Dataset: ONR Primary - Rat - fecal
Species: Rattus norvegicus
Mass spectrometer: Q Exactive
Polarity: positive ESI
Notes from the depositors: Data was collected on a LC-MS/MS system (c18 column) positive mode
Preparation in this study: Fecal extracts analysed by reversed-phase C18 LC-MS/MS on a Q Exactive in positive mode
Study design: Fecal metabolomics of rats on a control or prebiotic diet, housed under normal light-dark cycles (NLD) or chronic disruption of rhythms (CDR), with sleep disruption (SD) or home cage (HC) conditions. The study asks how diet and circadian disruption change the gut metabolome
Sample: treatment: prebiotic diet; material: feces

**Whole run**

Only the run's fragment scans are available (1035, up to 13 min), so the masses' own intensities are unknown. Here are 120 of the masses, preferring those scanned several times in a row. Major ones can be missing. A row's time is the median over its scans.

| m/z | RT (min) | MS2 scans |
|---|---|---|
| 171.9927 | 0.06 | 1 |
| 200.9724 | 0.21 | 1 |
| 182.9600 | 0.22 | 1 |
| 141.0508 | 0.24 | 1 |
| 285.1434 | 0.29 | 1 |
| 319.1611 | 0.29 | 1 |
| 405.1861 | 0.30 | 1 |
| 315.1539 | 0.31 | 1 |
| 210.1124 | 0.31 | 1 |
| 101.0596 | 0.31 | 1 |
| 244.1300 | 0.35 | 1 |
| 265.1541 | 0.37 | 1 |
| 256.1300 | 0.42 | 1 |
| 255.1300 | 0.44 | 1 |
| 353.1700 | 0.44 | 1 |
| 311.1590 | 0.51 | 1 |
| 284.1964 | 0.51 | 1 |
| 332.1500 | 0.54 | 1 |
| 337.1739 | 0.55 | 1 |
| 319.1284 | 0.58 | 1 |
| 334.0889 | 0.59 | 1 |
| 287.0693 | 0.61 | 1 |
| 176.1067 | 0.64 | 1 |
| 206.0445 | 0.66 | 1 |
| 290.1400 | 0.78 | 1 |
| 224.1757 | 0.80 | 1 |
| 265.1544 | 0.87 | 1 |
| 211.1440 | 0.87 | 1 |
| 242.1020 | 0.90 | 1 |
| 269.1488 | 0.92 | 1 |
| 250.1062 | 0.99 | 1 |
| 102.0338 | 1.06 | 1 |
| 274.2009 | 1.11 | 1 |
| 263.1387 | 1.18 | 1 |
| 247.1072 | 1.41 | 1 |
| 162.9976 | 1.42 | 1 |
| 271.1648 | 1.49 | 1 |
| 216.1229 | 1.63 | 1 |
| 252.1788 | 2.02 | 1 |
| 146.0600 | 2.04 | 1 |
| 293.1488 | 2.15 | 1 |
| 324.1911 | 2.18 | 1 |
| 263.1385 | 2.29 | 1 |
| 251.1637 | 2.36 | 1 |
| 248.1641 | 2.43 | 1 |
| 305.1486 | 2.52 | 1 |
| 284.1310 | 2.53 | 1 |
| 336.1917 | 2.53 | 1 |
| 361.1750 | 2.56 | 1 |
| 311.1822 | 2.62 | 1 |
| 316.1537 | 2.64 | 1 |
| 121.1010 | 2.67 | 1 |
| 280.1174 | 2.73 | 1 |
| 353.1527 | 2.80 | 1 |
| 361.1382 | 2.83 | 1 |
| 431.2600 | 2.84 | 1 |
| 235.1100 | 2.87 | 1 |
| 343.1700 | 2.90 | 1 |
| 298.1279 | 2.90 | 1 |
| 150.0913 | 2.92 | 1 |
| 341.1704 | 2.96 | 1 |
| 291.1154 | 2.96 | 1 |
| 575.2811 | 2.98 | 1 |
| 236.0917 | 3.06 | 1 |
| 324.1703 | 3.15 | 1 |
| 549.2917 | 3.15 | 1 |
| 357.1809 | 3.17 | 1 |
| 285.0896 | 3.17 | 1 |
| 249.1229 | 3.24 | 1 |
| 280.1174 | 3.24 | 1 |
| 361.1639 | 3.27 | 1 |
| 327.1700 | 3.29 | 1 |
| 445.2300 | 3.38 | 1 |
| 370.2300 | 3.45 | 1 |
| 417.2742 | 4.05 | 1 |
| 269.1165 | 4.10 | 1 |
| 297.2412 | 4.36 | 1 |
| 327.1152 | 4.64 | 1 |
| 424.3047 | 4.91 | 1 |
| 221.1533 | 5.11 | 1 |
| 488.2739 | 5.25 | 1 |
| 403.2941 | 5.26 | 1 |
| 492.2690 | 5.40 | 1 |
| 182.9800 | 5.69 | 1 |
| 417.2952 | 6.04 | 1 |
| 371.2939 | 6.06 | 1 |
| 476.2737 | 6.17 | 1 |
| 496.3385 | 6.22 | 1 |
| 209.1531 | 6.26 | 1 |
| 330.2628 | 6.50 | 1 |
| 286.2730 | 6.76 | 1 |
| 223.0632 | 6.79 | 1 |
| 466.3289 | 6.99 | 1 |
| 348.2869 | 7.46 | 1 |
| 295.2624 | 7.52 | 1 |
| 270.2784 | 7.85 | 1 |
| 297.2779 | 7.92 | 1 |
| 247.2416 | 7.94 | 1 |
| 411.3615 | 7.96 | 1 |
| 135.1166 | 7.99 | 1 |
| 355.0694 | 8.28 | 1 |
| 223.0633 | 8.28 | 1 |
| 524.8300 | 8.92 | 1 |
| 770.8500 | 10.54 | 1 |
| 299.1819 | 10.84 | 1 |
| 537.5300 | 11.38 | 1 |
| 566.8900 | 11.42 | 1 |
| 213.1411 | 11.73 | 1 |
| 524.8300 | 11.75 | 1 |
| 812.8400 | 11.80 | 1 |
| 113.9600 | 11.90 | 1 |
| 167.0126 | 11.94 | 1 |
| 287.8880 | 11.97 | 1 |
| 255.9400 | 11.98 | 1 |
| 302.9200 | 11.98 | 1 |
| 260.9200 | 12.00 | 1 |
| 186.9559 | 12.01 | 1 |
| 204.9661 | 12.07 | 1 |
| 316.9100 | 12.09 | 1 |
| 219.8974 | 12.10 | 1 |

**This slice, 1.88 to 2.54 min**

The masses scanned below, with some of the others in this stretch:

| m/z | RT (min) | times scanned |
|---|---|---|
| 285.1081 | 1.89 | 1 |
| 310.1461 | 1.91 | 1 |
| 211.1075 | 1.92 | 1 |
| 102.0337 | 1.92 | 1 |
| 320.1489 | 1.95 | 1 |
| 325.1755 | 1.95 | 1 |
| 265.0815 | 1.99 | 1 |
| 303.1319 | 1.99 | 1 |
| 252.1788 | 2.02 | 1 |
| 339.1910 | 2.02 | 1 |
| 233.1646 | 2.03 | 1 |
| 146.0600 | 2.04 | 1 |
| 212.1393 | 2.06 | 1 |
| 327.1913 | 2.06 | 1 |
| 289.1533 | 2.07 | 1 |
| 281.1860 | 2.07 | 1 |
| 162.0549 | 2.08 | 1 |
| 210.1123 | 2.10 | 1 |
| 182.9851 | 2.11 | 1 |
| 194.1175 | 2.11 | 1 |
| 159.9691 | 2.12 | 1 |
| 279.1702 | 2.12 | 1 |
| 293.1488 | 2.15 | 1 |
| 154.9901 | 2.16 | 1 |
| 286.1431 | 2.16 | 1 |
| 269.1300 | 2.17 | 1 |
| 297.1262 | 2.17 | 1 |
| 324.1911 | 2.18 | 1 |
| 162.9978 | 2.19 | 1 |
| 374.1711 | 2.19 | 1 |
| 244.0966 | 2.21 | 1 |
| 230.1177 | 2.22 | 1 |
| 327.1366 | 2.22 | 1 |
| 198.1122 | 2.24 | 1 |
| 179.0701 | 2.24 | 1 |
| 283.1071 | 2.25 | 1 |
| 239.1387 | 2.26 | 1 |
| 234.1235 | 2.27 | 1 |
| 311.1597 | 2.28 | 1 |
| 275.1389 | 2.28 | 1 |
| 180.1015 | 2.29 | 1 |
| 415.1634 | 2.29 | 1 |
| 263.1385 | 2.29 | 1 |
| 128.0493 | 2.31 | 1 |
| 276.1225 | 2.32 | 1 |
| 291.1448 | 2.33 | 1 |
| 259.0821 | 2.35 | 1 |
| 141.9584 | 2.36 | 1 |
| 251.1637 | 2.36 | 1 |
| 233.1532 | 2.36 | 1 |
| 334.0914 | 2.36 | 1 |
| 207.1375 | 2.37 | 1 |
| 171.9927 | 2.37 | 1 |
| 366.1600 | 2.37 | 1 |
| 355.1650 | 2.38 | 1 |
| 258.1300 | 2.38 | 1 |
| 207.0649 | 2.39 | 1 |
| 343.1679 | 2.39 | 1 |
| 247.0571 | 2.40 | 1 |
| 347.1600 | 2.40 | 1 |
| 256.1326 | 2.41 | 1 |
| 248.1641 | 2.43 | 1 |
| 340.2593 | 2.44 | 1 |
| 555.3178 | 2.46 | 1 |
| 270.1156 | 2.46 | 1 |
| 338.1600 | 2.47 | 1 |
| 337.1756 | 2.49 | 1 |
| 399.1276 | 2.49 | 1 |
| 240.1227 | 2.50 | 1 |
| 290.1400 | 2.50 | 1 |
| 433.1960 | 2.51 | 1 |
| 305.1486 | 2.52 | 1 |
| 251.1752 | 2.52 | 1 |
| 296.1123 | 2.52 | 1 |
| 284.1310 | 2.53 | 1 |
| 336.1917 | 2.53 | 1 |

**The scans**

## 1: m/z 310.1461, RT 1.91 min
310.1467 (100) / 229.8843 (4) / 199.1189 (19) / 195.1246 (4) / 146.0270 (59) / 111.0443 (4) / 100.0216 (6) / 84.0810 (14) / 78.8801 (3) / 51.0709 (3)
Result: Ion formula probably C16H24NO3S+. A better scan would help confirm this.
Peak formulas, by exact mass:
- 310.1467 C16H24NO3S+ (precursor)
- 146.0270 C5H8NO2S+
- 111.0443 C6H7O2+
- 100.0216 C4H6NS+
- 84.0810 C5H10N+
Chance of each structure for C16H23NO3S [M+H]+:
- CCC(C)(C)c1ccc(OCC2NC(C(=O)O)CS2)cc1 (0.17)
- Cc1ccc(C(C)(C)C)c(OCC2NC(C(=O)O)CS2)c1 (0.03)
- other (0.80)

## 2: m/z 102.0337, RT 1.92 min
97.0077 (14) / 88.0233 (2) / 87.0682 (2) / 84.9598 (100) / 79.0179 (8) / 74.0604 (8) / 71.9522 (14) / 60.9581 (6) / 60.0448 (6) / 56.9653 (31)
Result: Unassigned.

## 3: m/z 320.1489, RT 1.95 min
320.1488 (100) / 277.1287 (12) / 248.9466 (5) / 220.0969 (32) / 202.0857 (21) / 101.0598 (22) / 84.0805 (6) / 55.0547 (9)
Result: Ion formula probably C17H22NO5+.
Peak formulas, by exact mass:
- 320.1488 C17H22NO5+ (precursor)
- 220.0969 C12H14NO3+
- 202.0857 C12H12NO2+
- 101.0598 C5H9O2+
- 84.0805 C5H10N+
- 55.0547 C4H7+

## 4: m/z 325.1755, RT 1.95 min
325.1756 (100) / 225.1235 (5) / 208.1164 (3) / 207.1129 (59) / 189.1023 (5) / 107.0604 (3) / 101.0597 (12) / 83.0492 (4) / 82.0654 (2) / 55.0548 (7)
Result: Ion formula probably C16H25N2O5+. A better scan would help confirm this.
Peak formulas, by exact mass:
- 325.1756 C16H25N2O5+ (precursor)
- 225.1235 C11H17N2O3+
- 207.1129 C11H15N2O2+
- 189.1023 C11H13N2O+
- 107.0604 C6H7N2+
- 101.0597 C5H9O2+
- 83.0492 C5H7O+
- 55.0548 C4H7+

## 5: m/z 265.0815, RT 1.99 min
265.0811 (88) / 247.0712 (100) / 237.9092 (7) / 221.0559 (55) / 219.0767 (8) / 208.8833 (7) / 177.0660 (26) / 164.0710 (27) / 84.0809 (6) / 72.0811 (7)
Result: Ion formula probably C12H13N2O5+.
Peak formulas, by exact mass:
- 265.0811 C12H13N2O5+ (precursor)
- 247.0712 C12H11N2O4+
- 221.0559 C10H9N2O4+
- 219.0767 C11H11N2O3+
- 177.0660 C9H9N2O2+
- 164.0710 C9H10NO2+

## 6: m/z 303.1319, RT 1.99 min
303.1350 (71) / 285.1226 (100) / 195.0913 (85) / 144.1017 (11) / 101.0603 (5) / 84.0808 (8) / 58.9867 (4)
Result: Tentatively Aspergillspin B, OCC(O)C(O)CC(O)c1nccc2c1[nH]c1ccccc12 (C16H18N2O4, [M+H]+).
Peak formulas, by exact mass:
- 303.1350 C16H19N2O4+ (precursor)
- 285.1226 C16H17N2O3+
- 195.0913 C13H11N2+
- 144.1017 C7H14NO2+
- 101.0603 C5H9O2+
- 84.0808 C5H10N+
Chance of each structure for C16H18N2O4 [M+H]+:
- Aspergillspin B, OCC(O)C(O)CC(O)c1nccc2c1[nH]c1ccccc12 (0.53)
- other (0.47)

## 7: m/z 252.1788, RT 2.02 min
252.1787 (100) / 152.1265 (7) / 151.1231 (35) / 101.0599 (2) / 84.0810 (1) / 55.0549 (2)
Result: No annotation.

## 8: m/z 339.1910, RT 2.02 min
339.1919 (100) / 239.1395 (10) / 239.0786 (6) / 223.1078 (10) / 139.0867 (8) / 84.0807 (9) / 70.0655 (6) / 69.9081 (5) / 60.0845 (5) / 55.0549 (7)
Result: Ion formula probably C17H27N2O5+. Another ion of the same compound would help confirm this.
Peak formulas, by exact mass:
- 339.1919 C17H27N2O5+ (precursor)
- 239.1395 C12H19N2O3+
- 239.0786 C11H13NO5+•
- 223.1078 C11H15N2O3+
- 139.0867 C7H11N2O+
- 84.0807 C5H10N+
- 70.0655 C4H8N+
- 55.0549 C4H7+

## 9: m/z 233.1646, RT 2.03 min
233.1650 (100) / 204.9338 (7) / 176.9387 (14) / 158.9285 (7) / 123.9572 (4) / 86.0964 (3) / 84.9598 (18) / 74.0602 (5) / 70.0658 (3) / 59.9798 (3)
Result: Ion formula probably C14H21N2O+. Another ion of the same compound would help confirm this.

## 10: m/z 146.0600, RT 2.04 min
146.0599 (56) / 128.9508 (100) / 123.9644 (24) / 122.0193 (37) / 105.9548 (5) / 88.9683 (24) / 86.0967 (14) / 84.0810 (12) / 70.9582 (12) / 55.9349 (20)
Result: Composition C9H8NO+; not identified further. A better scan would help confirm this. Some main peaks are unassigned, so the spectrum may be mixed.

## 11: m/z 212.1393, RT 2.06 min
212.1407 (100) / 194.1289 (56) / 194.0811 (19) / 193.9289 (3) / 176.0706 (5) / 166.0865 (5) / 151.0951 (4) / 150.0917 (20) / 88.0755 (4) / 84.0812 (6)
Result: Ion formula probably C10H18N3O2+.
Peak formulas, by exact mass:
- 212.1407 C10H18N3O2+ (precursor)
- 194.1289 C10H16N3O+
- 166.0865 C9H12NO2+
- 150.0917 C9H12NO+
- 88.0755 C4H10NO+
- 84.0812 C5H10N+

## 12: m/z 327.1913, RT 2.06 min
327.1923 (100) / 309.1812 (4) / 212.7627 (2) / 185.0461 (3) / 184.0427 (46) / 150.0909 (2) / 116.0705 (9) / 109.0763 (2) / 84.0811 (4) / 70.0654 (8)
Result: Low-mass fragments fit 116.0705 C5H10NO2+, 84.0811 C5H10N+, 70.0654 C4H8N+. Commonly read as 70.0654 (proline immonium), though other structures fit.

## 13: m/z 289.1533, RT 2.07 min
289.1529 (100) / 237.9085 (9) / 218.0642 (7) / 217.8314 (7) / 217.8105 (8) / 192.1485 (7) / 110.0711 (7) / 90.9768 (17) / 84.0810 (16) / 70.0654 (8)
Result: Ion formula probably C16H21N2O3+. This spectrum alone may not be enough to confirm it.

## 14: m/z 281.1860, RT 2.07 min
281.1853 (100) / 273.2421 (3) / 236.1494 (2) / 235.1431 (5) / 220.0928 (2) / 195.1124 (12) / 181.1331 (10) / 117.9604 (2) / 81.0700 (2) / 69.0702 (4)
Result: Likely formula C15H24N2O3 ([M+H]+, ion C15H25N2O3+). A better scan would help confirm this.
Peak formulas, by exact mass:
- 281.1853 C15H25N2O3+ (precursor)
- 235.1431 C13H19N2O2+
- 195.1124 C10H15N2O2+
- 181.1331 C10H17N2O+
- 81.0700 C6H9+
- 69.0702 C5H9+

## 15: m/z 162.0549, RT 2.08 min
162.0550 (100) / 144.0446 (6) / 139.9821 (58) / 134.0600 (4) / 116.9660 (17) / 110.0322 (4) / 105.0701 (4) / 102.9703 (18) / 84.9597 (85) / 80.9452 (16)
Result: Reads as magnesium adduct ion (MgC3H12N3OS+).

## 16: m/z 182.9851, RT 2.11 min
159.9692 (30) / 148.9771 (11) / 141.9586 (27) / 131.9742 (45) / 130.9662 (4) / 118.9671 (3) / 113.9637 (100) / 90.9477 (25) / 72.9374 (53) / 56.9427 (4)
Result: Likely inorganic or metal-containing ion.

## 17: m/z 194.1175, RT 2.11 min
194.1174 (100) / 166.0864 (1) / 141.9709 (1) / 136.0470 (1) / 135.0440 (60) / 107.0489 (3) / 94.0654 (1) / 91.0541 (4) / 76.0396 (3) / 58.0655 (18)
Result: [M]+ of C11H16NO2; a weak lead is (4-carboxyphenyl)methyl-trimethylazanium, C[N+](C)(C)Cc1ccc(C(=O)O)cc1 or something close to it.
Peak formulas, by exact mass:
- 194.1174 C11H16NO2+ (precursor)
- 135.0440 C8H7O2+
- 107.0489 C7H7O+
- 91.0541 C7H7+
- 76.0396 C2H6NO2+
- 58.0655 C3H8N+
Chance of each structure for C11H16NO2 [M]+:
- (4-carboxyphenyl)methyl-trimethylazanium, C[N+](C)(C)Cc1ccc(C(=O)O)cc1 (0.48)
- (3-carboxyphenyl)methyl-trimethylazanium, C[N+](C)(C)Cc1cccc(C(=O)O)c1 (0.06)
- other (0.46)

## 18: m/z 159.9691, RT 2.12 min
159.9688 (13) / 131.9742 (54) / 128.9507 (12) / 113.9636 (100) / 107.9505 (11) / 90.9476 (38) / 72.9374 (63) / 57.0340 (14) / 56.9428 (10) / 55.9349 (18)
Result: Likely inorganic or metal-containing ion.

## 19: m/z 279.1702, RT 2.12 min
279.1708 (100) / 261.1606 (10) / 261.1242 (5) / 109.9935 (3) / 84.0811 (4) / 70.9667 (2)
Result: Ion formula probably C15H23N2O3+.
Peak formulas, by exact mass:
- 279.1708 C15H23N2O3+ (precursor)
- 261.1606 C15H21N2O2+
- 84.0811 C5H10N+
Chance of each structure for C15H22N2O3 [M+H]+:
- O=C1N2C(=CCCC2O)C2CN3CCCCC3C1(O)C2 (0.18)
- O=C1CCCC2C3CC(CN12)C1CCCC(O)N1C3=O (0.05)
- other (0.77)

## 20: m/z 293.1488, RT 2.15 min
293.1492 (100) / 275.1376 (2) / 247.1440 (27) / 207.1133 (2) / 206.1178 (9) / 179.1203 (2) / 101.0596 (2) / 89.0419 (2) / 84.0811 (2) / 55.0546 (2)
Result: Likely formula C15H20N2O4 ([M+H]+, ion C15H21N2O4+).
Peak formulas, by exact mass:
- 293.1492 C15H21N2O4+ (precursor)
- 275.1376 C15H19N2O3+
- 247.1440 C14H19N2O2+
- 207.1133 C11H15N2O2+
- 206.1178 C12H16NO2+
- 101.0596 C5H9O2+
- 84.0811 C5H10N+
- 55.0546 C4H7+

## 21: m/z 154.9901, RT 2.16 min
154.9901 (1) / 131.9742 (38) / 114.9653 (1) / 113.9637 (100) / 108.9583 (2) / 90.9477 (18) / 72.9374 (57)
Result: Likely inorganic or metal-containing ion.

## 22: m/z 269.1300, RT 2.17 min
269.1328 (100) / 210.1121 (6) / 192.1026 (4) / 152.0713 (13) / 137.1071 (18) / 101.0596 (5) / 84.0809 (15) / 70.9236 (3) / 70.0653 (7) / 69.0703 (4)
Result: Low-mass fragments fit 137.1071 C8H13N2+, 84.0809 C5H10N+, 70.0653 C4H8N+, 69.0703 C5H9+. Commonly read as 84.0809 (lysine or pipecolate immonium), 70.0653 (proline immonium), though other structures fit. Candidate ion formulas, none certain: C13H21N2O2S+ 0.14.

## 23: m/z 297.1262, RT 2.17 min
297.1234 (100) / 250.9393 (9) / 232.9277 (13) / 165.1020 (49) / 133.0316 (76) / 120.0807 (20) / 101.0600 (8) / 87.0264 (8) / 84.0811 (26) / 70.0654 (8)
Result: Candidate ion formulas, none certain: C14H21N2O3S+ 0.82. Top candidate: [M+H]+ of C14H20N2O3S. If C14H21N2O3S+: peaks explained: 165.1020 C9H13N2O+, 133.0316 C5H9O2S+, 120.0807 C8H10N+, 101.0600 C5H9O2+, 87.0264 C4H7S+, 84.0811 C5H10N+, 70.0654 C4H8N+.

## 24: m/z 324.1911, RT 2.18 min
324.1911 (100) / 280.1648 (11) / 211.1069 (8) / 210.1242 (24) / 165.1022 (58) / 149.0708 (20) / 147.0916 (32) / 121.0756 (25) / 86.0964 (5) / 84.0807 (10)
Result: Likely formula C16H25N3O4 ([M+H]+, ion C16H26N3O4+). Likely class: Carboxylic acids and derivatives.
Peak formulas, by exact mass:
- 324.1911 C16H26N3O4+ (precursor)
- 280.1648 C14H22N3O3+
- 211.1069 C10H15N2O3+
- 210.1242 C10H16N3O2+
- 165.1022 C9H13N2O+
- 149.0708 C8H9N2O+
- 147.0916 C9H11N2+
- 121.0756 C7H9N2+
- 86.0964 C5H12N+
- 84.0807 C5H10N+

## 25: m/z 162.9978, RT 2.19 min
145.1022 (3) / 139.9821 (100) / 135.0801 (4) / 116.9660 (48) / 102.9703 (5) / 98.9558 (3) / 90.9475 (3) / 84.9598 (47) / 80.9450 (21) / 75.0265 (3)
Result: Likely inorganic or metal-containing ion.

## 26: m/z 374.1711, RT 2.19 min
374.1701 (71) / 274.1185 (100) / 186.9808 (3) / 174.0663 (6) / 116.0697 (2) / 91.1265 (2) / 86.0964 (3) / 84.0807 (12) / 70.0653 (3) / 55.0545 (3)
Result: Candidate ion formulas, none certain: C19H24N3O5+ 0.55. Top candidate: [M+H]+ of C19H23N3O5. If C19H24N3O5+: assigned ions: 274.1185 C14H16N3O3+, 174.0663 C9H8N3O+, 84.0807 C5H10N+.

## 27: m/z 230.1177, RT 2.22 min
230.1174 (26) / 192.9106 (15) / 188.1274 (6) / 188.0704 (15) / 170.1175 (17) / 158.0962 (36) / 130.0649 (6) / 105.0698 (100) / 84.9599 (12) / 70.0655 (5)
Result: Composition C14H16NO2+; not identified further.
Peak formulas, by exact mass:
- 230.1174 C14H16NO2+ (precursor)
- 188.0704 C11H10NO2+
- 158.0962 C11H12N+
- 130.0649 C9H8N+
- 105.0698 C8H9+
- 70.0655 C4H8N+

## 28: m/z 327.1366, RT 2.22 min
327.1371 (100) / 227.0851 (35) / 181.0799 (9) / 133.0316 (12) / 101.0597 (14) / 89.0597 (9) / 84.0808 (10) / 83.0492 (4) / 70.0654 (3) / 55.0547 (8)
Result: Mass differences fit C6H10O4 to 181.0799. Low-mass fragments fit 89.0597 C4H9O2+, 84.0808 C5H10N+, 83.0492 C5H7O+, 70.0654 C4H8N+, 55.0547 C4H7+. Commonly read as 89.0597 (polyethylene glycol unit), 84.0808 (lysine or pipecolate immonium), though other structures fit. Candidate ion formulas, none certain: C15H23N2O4S+ 0.36.

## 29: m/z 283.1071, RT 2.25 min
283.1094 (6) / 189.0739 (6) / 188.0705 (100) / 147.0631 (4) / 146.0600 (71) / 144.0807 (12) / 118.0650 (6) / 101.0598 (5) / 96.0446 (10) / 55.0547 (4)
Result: Composition C16H15N2O3+; not identified further. A better scan would help confirm this.
Peak formulas, by exact mass:
- 283.1094 C16H15N2O3+ (precursor)
- 188.0705 C11H10NO2+
- 146.0600 C9H8NO+
- 144.0807 C10H10N+
- 118.0650 C8H8N+
- 101.0598 C5H9O2+
- 96.0446 C5H6NO+
- 55.0547 C4H7+
Chance of each structure for C16H15N2O3 [M]+:
- O=C(O)C(Cc1c[nH]c2ccccc12)[n+]1cccc(O)c1 (in silico) (0.18)
- other (0.82)

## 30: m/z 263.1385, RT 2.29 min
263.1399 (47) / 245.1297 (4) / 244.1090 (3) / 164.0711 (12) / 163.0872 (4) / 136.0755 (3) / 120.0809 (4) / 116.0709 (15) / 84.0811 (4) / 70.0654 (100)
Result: Composition C14H19N2O3+; not identified further. Likely class: Carboxylic acids and derivatives.
Peak formulas, by exact mass:
- 263.1399 C14H19N2O3+ (precursor)
- 164.0711 C9H10NO2+
- 163.0872 C9H11N2O+
- 116.0709 C5H10NO2+
- 70.0654 C4H8N+

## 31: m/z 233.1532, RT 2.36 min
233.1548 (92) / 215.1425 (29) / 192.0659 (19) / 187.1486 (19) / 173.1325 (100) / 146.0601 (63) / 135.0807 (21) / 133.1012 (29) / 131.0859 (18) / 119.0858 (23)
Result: Composition C15H21O2+; not identified further.
Peak formulas, by exact mass:
- 233.1548 C15H21O2+ (precursor)
- 215.1425 C15H19O+
- 187.1486 C14H19+
- 173.1325 C13H17+
- 135.0807 C9H11O+
- 133.1012 C10H13+
- 131.0859 C10H11+
- 119.0858 C9H11+

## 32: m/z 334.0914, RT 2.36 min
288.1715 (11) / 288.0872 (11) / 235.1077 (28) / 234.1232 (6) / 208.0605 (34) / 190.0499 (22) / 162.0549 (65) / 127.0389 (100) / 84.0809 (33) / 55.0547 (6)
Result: Formula C16H15NO7 ([M+H]+), rings plus double bonds: 10. No structure assigned.
Peak formulas, by exact mass:
- 288.0872 C15H14NO5+
- 208.0605 C10H10NO4+
- 190.0499 C10H8NO3+
- 162.0549 C9H8NO2+
- 127.0389 C6H7O3+
- 84.0809 C5H10N+
- 55.0547 C4H7+

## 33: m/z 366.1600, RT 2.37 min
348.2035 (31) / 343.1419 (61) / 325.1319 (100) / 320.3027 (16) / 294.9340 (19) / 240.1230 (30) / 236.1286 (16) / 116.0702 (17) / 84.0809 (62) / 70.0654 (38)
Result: Low-mass fragments fit 116.0702 C5H10NO2+, 84.0809 C5H10N+, 70.0654 C4H8N+. Commonly read as 84.0809 (lysine or pipecolate immonium), 70.0654 (proline immonium), though other structures fit.

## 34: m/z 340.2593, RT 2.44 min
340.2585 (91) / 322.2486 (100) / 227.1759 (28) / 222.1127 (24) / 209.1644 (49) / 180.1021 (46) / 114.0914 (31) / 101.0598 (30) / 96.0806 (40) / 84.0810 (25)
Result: Composition C18H34N3O3+; not identified further.
Peak formulas, by exact mass:
- 340.2585 C18H34N3O3+ (precursor)
- 322.2486 C18H32N3O2+
- 227.1759 C12H23N2O2+
- 209.1644 C12H21N2O+
- 180.1021 C10H14NO2+
- 114.0914 C6H12NO+
- 101.0598 C5H9O2+
- 96.0806 C6H10N+
- 84.0810 C5H10N+

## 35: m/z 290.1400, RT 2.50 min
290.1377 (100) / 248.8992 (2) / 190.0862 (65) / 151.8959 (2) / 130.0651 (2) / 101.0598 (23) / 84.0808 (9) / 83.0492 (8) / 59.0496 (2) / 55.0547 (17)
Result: Composition C16H20NO4+; not identified further.
Peak formulas, by exact mass:
- 290.1377 C16H20NO4+ (precursor)
- 190.0862 C11H12NO2+
- 101.0598 C5H9O2+
- 84.0808 C5H10N+
- 83.0492 C5H7O+
- 55.0547 C4H7+

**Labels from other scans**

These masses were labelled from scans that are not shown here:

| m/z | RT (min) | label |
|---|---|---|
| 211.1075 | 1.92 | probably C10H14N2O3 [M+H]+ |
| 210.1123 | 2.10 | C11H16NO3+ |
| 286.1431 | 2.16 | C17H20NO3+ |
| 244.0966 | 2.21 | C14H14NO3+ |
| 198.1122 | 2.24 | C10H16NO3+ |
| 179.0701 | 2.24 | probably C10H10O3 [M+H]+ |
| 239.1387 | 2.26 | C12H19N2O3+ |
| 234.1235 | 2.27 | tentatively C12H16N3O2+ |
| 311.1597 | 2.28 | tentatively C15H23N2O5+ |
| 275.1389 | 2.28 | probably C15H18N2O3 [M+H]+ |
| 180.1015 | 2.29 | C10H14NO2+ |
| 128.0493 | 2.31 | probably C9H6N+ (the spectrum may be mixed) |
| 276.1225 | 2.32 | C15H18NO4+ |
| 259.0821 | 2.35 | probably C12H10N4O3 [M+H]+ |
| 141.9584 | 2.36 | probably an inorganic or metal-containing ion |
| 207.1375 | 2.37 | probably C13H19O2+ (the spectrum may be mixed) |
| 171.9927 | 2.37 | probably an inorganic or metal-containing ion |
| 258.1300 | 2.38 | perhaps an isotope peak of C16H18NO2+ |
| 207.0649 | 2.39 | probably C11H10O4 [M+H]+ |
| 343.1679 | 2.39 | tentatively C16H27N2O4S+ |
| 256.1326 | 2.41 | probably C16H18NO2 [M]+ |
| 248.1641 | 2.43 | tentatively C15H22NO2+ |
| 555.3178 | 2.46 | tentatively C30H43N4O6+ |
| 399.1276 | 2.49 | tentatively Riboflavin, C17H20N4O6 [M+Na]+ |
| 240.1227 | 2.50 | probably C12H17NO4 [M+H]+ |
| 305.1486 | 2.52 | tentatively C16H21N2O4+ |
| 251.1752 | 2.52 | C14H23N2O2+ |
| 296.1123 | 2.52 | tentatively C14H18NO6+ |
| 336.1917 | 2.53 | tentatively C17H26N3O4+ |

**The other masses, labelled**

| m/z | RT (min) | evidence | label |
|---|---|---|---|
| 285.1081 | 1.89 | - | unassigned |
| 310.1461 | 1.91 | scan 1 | tentatively C16H24NO3S+ |
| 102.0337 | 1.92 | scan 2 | unassigned |
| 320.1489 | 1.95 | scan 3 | tentatively C17H22NO5+ |
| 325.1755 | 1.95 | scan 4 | tentatively C16H25N2O5+ |
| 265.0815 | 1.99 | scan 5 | tentatively C12H13N2O5+ |
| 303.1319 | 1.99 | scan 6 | tentatively Aspergillspin B, C16H18N2O4 [M+H]+ |
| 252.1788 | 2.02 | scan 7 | unassigned |
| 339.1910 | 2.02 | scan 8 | tentatively C17H27N2O5+ |
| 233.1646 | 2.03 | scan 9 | tentatively C14H21N2O+ |
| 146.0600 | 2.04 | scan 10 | probably C9H8NO+ (the spectrum may be mixed) |
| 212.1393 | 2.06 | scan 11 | tentatively C10H18N3O2+ |
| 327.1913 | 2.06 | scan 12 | unassigned |
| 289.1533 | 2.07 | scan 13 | tentatively C16H21N2O3+ |
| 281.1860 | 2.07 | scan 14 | probably C15H24N2O3 [M+H]+ |
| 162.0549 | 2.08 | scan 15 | probably a magnesium adduct ion |
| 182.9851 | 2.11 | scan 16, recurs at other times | probably an inorganic or metal-containing ion (perhaps background, or a peak's tail) |
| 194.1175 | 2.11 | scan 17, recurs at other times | tentatively (4-carboxyphenyl)methyl-trimethylazanium or an isomer, C11H16NO2 [M]+, usually a lab contaminant (perhaps background, or a peak's tail) |
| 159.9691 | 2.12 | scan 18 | probably an inorganic or metal-containing ion |
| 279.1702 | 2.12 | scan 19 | tentatively C15H23N2O3+ |
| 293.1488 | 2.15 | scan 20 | probably C15H20N2O4 [M+H]+ |
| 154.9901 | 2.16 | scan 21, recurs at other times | probably an inorganic or metal-containing ion (perhaps background, or a peak's tail) |
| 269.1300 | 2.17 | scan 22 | unassigned |
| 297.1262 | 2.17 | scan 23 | unassigned |
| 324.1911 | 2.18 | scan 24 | probably C16H25N3O4 [M+H]+ |
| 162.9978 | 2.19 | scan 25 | probably an inorganic or metal-containing ion |
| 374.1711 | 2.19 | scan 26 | unassigned |
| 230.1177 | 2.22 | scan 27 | C14H16NO2+ |
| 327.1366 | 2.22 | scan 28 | unassigned |
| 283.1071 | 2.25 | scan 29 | probably C16H15N2O3+ |
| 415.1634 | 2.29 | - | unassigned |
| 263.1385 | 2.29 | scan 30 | C14H19N2O3+ |
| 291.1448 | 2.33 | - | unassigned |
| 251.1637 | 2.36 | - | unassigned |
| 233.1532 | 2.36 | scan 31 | C15H21O2+ |
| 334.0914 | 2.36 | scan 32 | probably C16H15NO7 [M+H]+ |
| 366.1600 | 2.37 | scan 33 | unassigned |
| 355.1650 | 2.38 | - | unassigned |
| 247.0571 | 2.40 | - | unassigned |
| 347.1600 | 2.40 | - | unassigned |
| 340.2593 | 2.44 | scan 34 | C18H34N3O3+ |
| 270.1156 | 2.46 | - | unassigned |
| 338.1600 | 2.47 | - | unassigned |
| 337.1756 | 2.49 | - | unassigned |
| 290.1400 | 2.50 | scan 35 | C16H20NO4+ |
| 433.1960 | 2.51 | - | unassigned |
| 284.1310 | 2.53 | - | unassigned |